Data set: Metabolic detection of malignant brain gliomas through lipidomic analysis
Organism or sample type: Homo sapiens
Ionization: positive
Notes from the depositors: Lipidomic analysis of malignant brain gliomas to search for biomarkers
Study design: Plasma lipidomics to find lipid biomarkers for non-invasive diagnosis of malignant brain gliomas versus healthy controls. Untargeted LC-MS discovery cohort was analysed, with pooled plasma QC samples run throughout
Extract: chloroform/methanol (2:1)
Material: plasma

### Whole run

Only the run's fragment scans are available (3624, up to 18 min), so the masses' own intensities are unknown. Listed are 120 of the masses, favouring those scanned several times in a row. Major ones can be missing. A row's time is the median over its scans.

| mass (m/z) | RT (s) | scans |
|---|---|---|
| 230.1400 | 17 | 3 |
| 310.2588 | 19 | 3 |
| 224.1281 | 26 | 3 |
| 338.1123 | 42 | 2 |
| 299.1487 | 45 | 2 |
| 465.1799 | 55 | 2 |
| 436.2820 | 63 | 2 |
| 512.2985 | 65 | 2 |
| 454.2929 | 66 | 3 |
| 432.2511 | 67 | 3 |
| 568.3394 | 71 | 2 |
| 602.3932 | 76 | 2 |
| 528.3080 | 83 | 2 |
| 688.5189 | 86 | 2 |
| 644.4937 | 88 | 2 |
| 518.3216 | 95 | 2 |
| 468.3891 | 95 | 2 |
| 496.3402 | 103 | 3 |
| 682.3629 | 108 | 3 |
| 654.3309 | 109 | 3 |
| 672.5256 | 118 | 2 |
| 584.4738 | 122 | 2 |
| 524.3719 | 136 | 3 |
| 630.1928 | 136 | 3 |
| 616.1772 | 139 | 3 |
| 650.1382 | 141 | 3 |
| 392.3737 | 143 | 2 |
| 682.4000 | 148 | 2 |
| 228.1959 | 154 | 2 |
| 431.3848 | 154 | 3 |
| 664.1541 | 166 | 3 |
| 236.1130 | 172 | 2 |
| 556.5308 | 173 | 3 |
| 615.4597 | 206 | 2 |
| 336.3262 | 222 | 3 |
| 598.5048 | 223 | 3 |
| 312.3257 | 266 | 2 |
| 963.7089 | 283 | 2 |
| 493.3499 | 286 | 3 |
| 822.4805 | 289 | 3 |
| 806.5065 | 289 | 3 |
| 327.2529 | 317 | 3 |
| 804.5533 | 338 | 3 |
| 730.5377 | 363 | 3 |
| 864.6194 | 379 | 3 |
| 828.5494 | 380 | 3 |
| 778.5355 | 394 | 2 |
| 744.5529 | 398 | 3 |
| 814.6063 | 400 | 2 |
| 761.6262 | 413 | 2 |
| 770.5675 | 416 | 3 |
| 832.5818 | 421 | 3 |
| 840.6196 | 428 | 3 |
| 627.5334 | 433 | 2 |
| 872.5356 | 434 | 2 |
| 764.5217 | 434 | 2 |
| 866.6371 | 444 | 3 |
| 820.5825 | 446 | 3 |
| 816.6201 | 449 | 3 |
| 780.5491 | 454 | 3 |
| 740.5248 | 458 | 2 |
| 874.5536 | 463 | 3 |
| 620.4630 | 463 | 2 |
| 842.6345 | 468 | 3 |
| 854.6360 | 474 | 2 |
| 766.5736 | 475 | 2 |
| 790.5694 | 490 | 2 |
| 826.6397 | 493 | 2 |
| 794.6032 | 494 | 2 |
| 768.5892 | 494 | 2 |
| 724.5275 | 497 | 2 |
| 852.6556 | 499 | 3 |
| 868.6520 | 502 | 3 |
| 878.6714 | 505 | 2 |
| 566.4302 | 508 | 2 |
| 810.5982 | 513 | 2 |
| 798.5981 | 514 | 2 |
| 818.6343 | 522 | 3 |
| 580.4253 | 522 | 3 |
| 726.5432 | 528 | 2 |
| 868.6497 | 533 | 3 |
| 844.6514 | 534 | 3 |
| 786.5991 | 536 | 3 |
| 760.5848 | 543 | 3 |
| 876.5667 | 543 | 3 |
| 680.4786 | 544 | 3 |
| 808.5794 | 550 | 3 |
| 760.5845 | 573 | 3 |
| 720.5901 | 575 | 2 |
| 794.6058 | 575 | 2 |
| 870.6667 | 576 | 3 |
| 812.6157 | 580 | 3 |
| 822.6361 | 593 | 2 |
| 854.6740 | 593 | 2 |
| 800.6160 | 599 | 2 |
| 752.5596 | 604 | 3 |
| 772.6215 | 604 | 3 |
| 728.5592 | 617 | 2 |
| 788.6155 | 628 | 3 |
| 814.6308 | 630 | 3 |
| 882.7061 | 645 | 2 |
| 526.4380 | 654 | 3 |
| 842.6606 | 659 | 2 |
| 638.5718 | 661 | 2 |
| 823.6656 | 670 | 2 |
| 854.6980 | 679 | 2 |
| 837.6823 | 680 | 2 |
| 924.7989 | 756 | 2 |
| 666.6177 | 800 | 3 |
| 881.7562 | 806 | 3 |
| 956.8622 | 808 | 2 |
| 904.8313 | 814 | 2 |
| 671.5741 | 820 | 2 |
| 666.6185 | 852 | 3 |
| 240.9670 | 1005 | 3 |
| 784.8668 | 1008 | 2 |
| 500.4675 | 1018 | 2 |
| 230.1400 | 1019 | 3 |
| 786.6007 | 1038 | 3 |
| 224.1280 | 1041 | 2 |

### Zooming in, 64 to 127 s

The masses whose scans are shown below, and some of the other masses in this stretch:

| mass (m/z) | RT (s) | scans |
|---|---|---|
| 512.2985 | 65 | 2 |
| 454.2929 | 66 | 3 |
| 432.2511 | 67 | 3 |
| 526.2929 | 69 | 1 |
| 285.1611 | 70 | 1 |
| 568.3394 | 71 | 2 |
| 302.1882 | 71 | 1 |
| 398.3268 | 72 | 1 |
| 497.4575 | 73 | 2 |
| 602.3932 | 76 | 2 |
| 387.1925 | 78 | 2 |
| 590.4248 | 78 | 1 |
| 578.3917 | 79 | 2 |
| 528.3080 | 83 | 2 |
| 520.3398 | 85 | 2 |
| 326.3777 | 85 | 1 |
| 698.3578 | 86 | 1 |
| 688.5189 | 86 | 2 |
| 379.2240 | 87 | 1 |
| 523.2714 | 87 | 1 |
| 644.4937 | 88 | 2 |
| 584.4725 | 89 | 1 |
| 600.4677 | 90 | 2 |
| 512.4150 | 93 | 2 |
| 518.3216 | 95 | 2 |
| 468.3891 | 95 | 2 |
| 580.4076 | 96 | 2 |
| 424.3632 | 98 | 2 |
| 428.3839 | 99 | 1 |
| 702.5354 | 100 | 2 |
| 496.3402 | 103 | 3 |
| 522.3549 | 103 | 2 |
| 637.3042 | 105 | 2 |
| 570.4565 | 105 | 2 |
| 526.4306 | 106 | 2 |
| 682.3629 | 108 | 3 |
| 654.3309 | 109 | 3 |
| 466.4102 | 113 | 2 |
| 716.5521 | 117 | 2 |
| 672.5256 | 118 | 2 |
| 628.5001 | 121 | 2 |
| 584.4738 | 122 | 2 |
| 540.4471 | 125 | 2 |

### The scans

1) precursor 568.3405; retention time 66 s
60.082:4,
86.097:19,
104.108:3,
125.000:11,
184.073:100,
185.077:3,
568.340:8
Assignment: [M+H]+ of LPC 22:6, C30H50NO7P (rule-based lipid annotation).
Peak assignments:
  60.082: C3H10N+
  86.097: C5H12N+
  125.000: C2H6O4P+
  184.073: C5H15NO4P+
  568.340: C30H51NO7P+ (precursor)

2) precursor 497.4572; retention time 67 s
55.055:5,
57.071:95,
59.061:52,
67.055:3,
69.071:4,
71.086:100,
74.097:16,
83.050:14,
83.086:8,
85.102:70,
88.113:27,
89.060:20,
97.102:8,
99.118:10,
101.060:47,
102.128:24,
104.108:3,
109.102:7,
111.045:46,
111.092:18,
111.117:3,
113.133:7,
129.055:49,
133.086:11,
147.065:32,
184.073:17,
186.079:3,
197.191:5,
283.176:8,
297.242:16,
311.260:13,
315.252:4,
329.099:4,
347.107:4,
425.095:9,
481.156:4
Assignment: Ion formula C31H61O4+; adduct and structure open.
Peak assignments:
  55.055: C4H7+
  57.071: C4H9+
  71.086: C5H11+
  83.050: C5H7O+
  83.086: C6H11+
  85.102: C6H13+
  97.102: C7H13+
  99.118: C7H15+
  101.060: C5H9O2+
  109.102: C8H13+
  111.045: C6H7O2+
  113.133: C8H17+
  129.055: C6H9O3+
  147.065: C6H11O4+
  197.191: C13H25O+
  311.260: C19H35O3+

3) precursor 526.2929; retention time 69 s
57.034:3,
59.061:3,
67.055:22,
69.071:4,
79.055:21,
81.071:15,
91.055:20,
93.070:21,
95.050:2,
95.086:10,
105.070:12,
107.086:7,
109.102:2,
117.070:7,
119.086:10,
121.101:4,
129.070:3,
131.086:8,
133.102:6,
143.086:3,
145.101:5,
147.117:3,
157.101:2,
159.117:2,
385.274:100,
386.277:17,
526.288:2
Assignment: lysophosphatidylethanolamine; LPE 22:6; C27H44NO7P; [M+H]+. The chain is known only by its carbons and double bonds.
Peak assignments:
  67.055: C5H7+
  69.071: C5H9+
  79.055: C6H7+
  81.071: C6H9+
  91.055: C7H7+
  93.070: C7H9+
  95.086: C7H11+
  105.070: C8H9+
  107.086: C8H11+
  117.070: C9H9+
  119.086: C9H11+
  121.101: C9H13+
  131.086: C10H11+
  133.102: C10H13+
  145.101: C11H13+

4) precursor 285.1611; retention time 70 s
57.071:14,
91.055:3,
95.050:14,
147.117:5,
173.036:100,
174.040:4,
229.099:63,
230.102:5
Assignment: C15H26O3P+; most likely C15H25O3P as [M+H]+. No structure assigned.
Candidates for C15H25O3P [M+H]+, with the chance of each:
  (2,4-ditert-butylphenoxy)-methylphosphinic acid, CC(C)(C)c1ccc(OP(C)(=O)O)c(C(C)(C)C)c1 (0.32)
  (2,4-ditert-butylphenyl) methyl hydrogen phosphite, COP(O)Oc1ccc(C(C)(C)C)cc1C(C)(C)C (0.18)
  something else (0.50)
Peak assignments:
  57.071: C4H9+
  147.117: C11H15+
  173.036: C7H10O3P+
  229.099: C11H18O3P+

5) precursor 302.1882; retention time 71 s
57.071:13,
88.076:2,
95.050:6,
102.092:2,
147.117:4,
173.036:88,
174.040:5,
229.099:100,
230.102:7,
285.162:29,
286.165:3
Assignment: Comes out with scan 4, and the two masses fit one molecule, C15H25O3P, as [M+H]+ there and [M+NH4]+ here. That would make the ion C15H29NO3P+.
Candidates for C15H25O3P [M+NH4]+, with the chance of each:
  (2,4-ditert-butylphenoxy)-methylphosphinic acid, CC(C)(C)c1ccc(OP(C)(=O)O)c(C(C)(C)C)c1 (0.28)
  CC(C)(C)c1cc(OP(C)(=O)O)cc(C(C)(C)C)c1 (in silico) (0.03)
  something else (0.69)
Peak assignments:
  57.071: C4H9+
  173.036: C7H10O3P+
  229.099: C11H18O3P+
  285.162: C15H26O3P+

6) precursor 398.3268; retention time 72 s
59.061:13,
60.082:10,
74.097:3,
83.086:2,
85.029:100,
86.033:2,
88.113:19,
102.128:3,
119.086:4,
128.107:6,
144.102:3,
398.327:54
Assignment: acylcarnitine; CAR 16:1; C23H43NO4; [M+H]+.
Peak assignments:
  60.082: C3H10N+
  85.029: C4H5O2+
  88.113: C5H14N+
  119.086: C9H11+
  128.107: C7H14NO+
  398.327: C23H44NO4+ (precursor)

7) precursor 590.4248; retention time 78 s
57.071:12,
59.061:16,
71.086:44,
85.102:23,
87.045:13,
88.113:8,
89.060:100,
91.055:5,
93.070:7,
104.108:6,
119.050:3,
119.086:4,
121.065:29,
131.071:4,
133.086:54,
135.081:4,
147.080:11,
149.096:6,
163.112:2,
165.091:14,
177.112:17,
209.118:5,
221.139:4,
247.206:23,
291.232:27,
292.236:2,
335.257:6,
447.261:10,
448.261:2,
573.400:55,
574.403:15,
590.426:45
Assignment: Ion formula C31H60NO9+; adduct and structure open.
Peak assignments:
  57.071: C4H9+
  71.086: C5H11+
  85.102: C6H13+
  87.045: C4H7O2+
  91.055: C7H7+
  93.070: C7H9+
  121.065: C8H9O+
  131.071: C6H11O3+
  135.081: C9H11O+
  147.080: C10H11O+
  149.096: C10H13O+
  165.091: C10H13O2+
  209.118: C12H17O3+
  247.206: C17H27O+
  291.232: C19H31O2+
  447.261: C22H39O9+
  573.400: C31H57O9+
  590.426: C31H60NO9+ (precursor)

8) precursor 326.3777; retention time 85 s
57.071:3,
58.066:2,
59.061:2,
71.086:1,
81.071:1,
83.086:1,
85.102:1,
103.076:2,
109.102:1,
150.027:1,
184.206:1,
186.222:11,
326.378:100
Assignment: Didecyl-dimethylammonium, CCCCCCCCCC[N+](C)(C)CCCCCCCCCC or a close isomer (C22H48N, [M]+). Likely class: Organonitrogen compounds.
Peak assignments:
  57.071: C4H9+
  58.066: C3H8N+
  71.086: C5H11+
  83.086: C6H11+
  85.102: C6H13+
  184.206: C12H26N+
  186.222: C12H28N+
  326.378: C22H48N+ (precursor)

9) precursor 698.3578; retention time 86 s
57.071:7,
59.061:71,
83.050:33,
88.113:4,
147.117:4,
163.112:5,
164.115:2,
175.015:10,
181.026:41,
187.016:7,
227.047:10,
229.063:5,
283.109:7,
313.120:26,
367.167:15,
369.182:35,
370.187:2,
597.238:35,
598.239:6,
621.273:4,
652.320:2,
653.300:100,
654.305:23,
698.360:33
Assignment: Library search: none. No formula scored well. Precursor loses C2H7N to 653.300. Small ions: 83.050 C5H7O+, 59.061 C2H7N2+, 57.071 C4H9+.

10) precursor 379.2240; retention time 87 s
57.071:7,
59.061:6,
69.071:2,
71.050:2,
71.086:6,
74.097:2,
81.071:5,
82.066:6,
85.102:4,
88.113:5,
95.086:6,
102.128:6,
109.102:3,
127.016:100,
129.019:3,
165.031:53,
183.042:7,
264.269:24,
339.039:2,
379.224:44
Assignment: Tentative composition C18H36O6P+. Possibly formed in the source.
Peak assignments:
  57.071: C4H9+
  71.086: C5H11+
  81.071: C6H9+
  95.086: C7H11+
  127.016: C2H8O4P+
  165.031: C5H10O4P+
  183.042: C5H12O5P+
  379.224: C18H36O6P+ (precursor)

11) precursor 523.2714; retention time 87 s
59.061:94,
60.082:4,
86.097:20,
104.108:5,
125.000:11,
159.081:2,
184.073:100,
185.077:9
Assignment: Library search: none. No formula scored well. Small ions: 104.108 C5H14NO+, 86.097 C5H12N+, 59.061 C2H7N2+.

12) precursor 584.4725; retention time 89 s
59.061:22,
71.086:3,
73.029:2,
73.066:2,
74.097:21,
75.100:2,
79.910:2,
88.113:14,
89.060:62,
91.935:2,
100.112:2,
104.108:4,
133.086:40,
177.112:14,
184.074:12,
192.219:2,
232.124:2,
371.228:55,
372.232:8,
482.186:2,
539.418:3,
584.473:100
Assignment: Ion formula C30H66NO9+; adduct and structure open.
Peak assignments:
  71.086: C5H11+
  89.060: C4H9O2+
  133.086: C6H13O3+
  177.112: C8H17O4+
  371.228: C16H35O9+
  539.418: C28H59O9+
  584.473: C30H66NO9+ (precursor)

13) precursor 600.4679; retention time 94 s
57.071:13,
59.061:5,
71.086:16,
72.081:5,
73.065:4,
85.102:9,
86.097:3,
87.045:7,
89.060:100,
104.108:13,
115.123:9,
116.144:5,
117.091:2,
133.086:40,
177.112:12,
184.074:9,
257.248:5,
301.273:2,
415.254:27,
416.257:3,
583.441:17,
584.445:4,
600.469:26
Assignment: Ion formula C30H66NO10+; adduct and structure open.
Peak assignments:
  57.071: C4H9+
  71.086: C5H11+
  73.065: C4H9O+
  85.102: C6H13+
  87.045: C4H7O2+
  89.060: C4H9O2+
  133.086: C6H13O3+
  177.112: C8H17O4+
  257.248: C16H33O2+
  415.254: C18H39O10+
  583.441: C30H63O10+
  600.469: C30H66NO10+ (precursor)

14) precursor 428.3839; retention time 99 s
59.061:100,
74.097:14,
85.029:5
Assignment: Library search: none. Formula candidates: C24H50N3O3+ 0.61. If right, neutral C24H49N3O3, [M+H]+. Under C24H50N3O3+: fragments: 85.029 C4H5O2+, 74.097 C4H12N+, 59.061 C2H7N2+.

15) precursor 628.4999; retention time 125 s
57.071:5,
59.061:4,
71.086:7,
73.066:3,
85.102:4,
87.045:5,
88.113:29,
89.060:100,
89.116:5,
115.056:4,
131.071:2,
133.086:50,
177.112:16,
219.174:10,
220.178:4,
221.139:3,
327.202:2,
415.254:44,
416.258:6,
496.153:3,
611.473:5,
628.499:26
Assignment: Tentative composition C32H70NO10+.
Peak assignments:
  57.071: C4H9+
  71.086: C5H11+
  87.045: C4H7O2+
  89.060: C4H9O2+
  133.086: C6H13O3+
  177.112: C8H17O4+
  219.174: C15H23O+
  415.254: C18H39O10+
  611.473: C32H67O10+
  628.499: C32H70NO10+ (precursor)

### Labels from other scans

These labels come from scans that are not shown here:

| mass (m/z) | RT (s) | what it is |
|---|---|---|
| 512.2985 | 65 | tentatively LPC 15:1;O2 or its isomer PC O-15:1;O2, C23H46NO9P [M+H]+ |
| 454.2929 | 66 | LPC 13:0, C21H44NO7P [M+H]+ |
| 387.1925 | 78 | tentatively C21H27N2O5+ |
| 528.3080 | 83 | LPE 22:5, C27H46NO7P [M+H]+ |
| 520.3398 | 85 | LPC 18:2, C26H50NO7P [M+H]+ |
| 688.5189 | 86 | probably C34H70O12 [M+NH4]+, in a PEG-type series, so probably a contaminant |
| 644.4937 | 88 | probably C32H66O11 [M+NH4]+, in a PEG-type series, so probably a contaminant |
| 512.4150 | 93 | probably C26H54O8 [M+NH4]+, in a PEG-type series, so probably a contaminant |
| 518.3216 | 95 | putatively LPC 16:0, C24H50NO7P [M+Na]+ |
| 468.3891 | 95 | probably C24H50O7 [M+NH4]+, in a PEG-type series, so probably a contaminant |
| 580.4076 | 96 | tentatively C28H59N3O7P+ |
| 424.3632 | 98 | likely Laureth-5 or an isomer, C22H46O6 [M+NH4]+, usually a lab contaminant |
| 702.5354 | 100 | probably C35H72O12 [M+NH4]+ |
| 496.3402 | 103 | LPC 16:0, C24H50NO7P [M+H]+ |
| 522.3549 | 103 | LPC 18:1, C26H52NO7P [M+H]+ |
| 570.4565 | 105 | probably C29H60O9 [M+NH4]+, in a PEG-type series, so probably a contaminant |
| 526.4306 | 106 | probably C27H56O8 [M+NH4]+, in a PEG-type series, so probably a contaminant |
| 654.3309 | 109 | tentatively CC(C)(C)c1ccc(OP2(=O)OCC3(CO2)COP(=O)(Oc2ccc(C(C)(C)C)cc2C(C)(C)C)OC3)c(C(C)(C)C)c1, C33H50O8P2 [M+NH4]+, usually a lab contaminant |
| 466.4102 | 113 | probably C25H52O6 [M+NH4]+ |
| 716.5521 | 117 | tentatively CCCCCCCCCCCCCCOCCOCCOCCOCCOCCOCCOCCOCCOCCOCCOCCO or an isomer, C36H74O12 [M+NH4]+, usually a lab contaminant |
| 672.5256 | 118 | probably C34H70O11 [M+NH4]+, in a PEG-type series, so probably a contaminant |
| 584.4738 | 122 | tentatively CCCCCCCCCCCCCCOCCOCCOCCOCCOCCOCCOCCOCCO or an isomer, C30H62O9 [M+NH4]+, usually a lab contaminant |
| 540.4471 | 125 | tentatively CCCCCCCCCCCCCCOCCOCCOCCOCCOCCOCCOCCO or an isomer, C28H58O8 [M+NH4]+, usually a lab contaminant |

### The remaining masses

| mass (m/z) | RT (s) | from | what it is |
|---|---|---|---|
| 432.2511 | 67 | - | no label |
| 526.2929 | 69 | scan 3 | LPE 22:6, C27H44NO7P [M+H]+ |
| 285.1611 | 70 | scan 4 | probably C15H25O3P [M+H]+ |
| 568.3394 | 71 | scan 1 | LPC 22:6, C30H50NO7P [M+H]+ |
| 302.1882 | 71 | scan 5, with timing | probably [M+NH4]+ of the molecule that gives 285.1611 (C15H25O3P) |
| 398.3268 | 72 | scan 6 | CAR 16:1, C23H43NO4 [M+H]+ |
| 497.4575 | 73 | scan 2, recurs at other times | C31H61O4+ (perhaps background, or a peak's tail) |
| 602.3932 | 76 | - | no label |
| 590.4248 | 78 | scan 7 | C31H60NO9+ |
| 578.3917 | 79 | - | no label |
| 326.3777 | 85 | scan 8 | Didecyl-dimethylammonium or an isomer, C22H48N [M]+, usually a lab contaminant |
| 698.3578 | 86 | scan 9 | no label |
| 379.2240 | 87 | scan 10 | tentatively C18H36O6P+ |
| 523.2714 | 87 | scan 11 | no label |
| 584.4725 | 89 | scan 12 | C30H66NO9+, in a PEG-type series, so probably a contaminant |
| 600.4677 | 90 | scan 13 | C30H66NO10+, in a PEG-type series, so probably a contaminant |
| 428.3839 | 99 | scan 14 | no label |
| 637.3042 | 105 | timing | probably [M+H]+ of the molecule that gives 654.3309 (C33H50O8P2), usually a lab contaminant |
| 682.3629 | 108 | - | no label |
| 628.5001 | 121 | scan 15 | tentatively C32H70NO10+, in a PEG-type series, so probably a contaminant |

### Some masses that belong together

- At 70 s, 2 masses probably come from one molecule, C15H25O3P: 285.1611 [M+H]+ and 302.1882 [M+NH4]+.
- At 109 s, 2 masses probably come from one molecule, tentatively CC(C)(C)c1ccc(OP2(=O)OCC3(CO2)COP(=O)(Oc2ccc(C(C)(C)C)cc2C(C)(C)C)OC3)c(C(C)(C)C)c1 (C33H50O8P2), usually a lab contaminant: 654.3309 [M+NH4]+ and 637.3042 [M+H]+.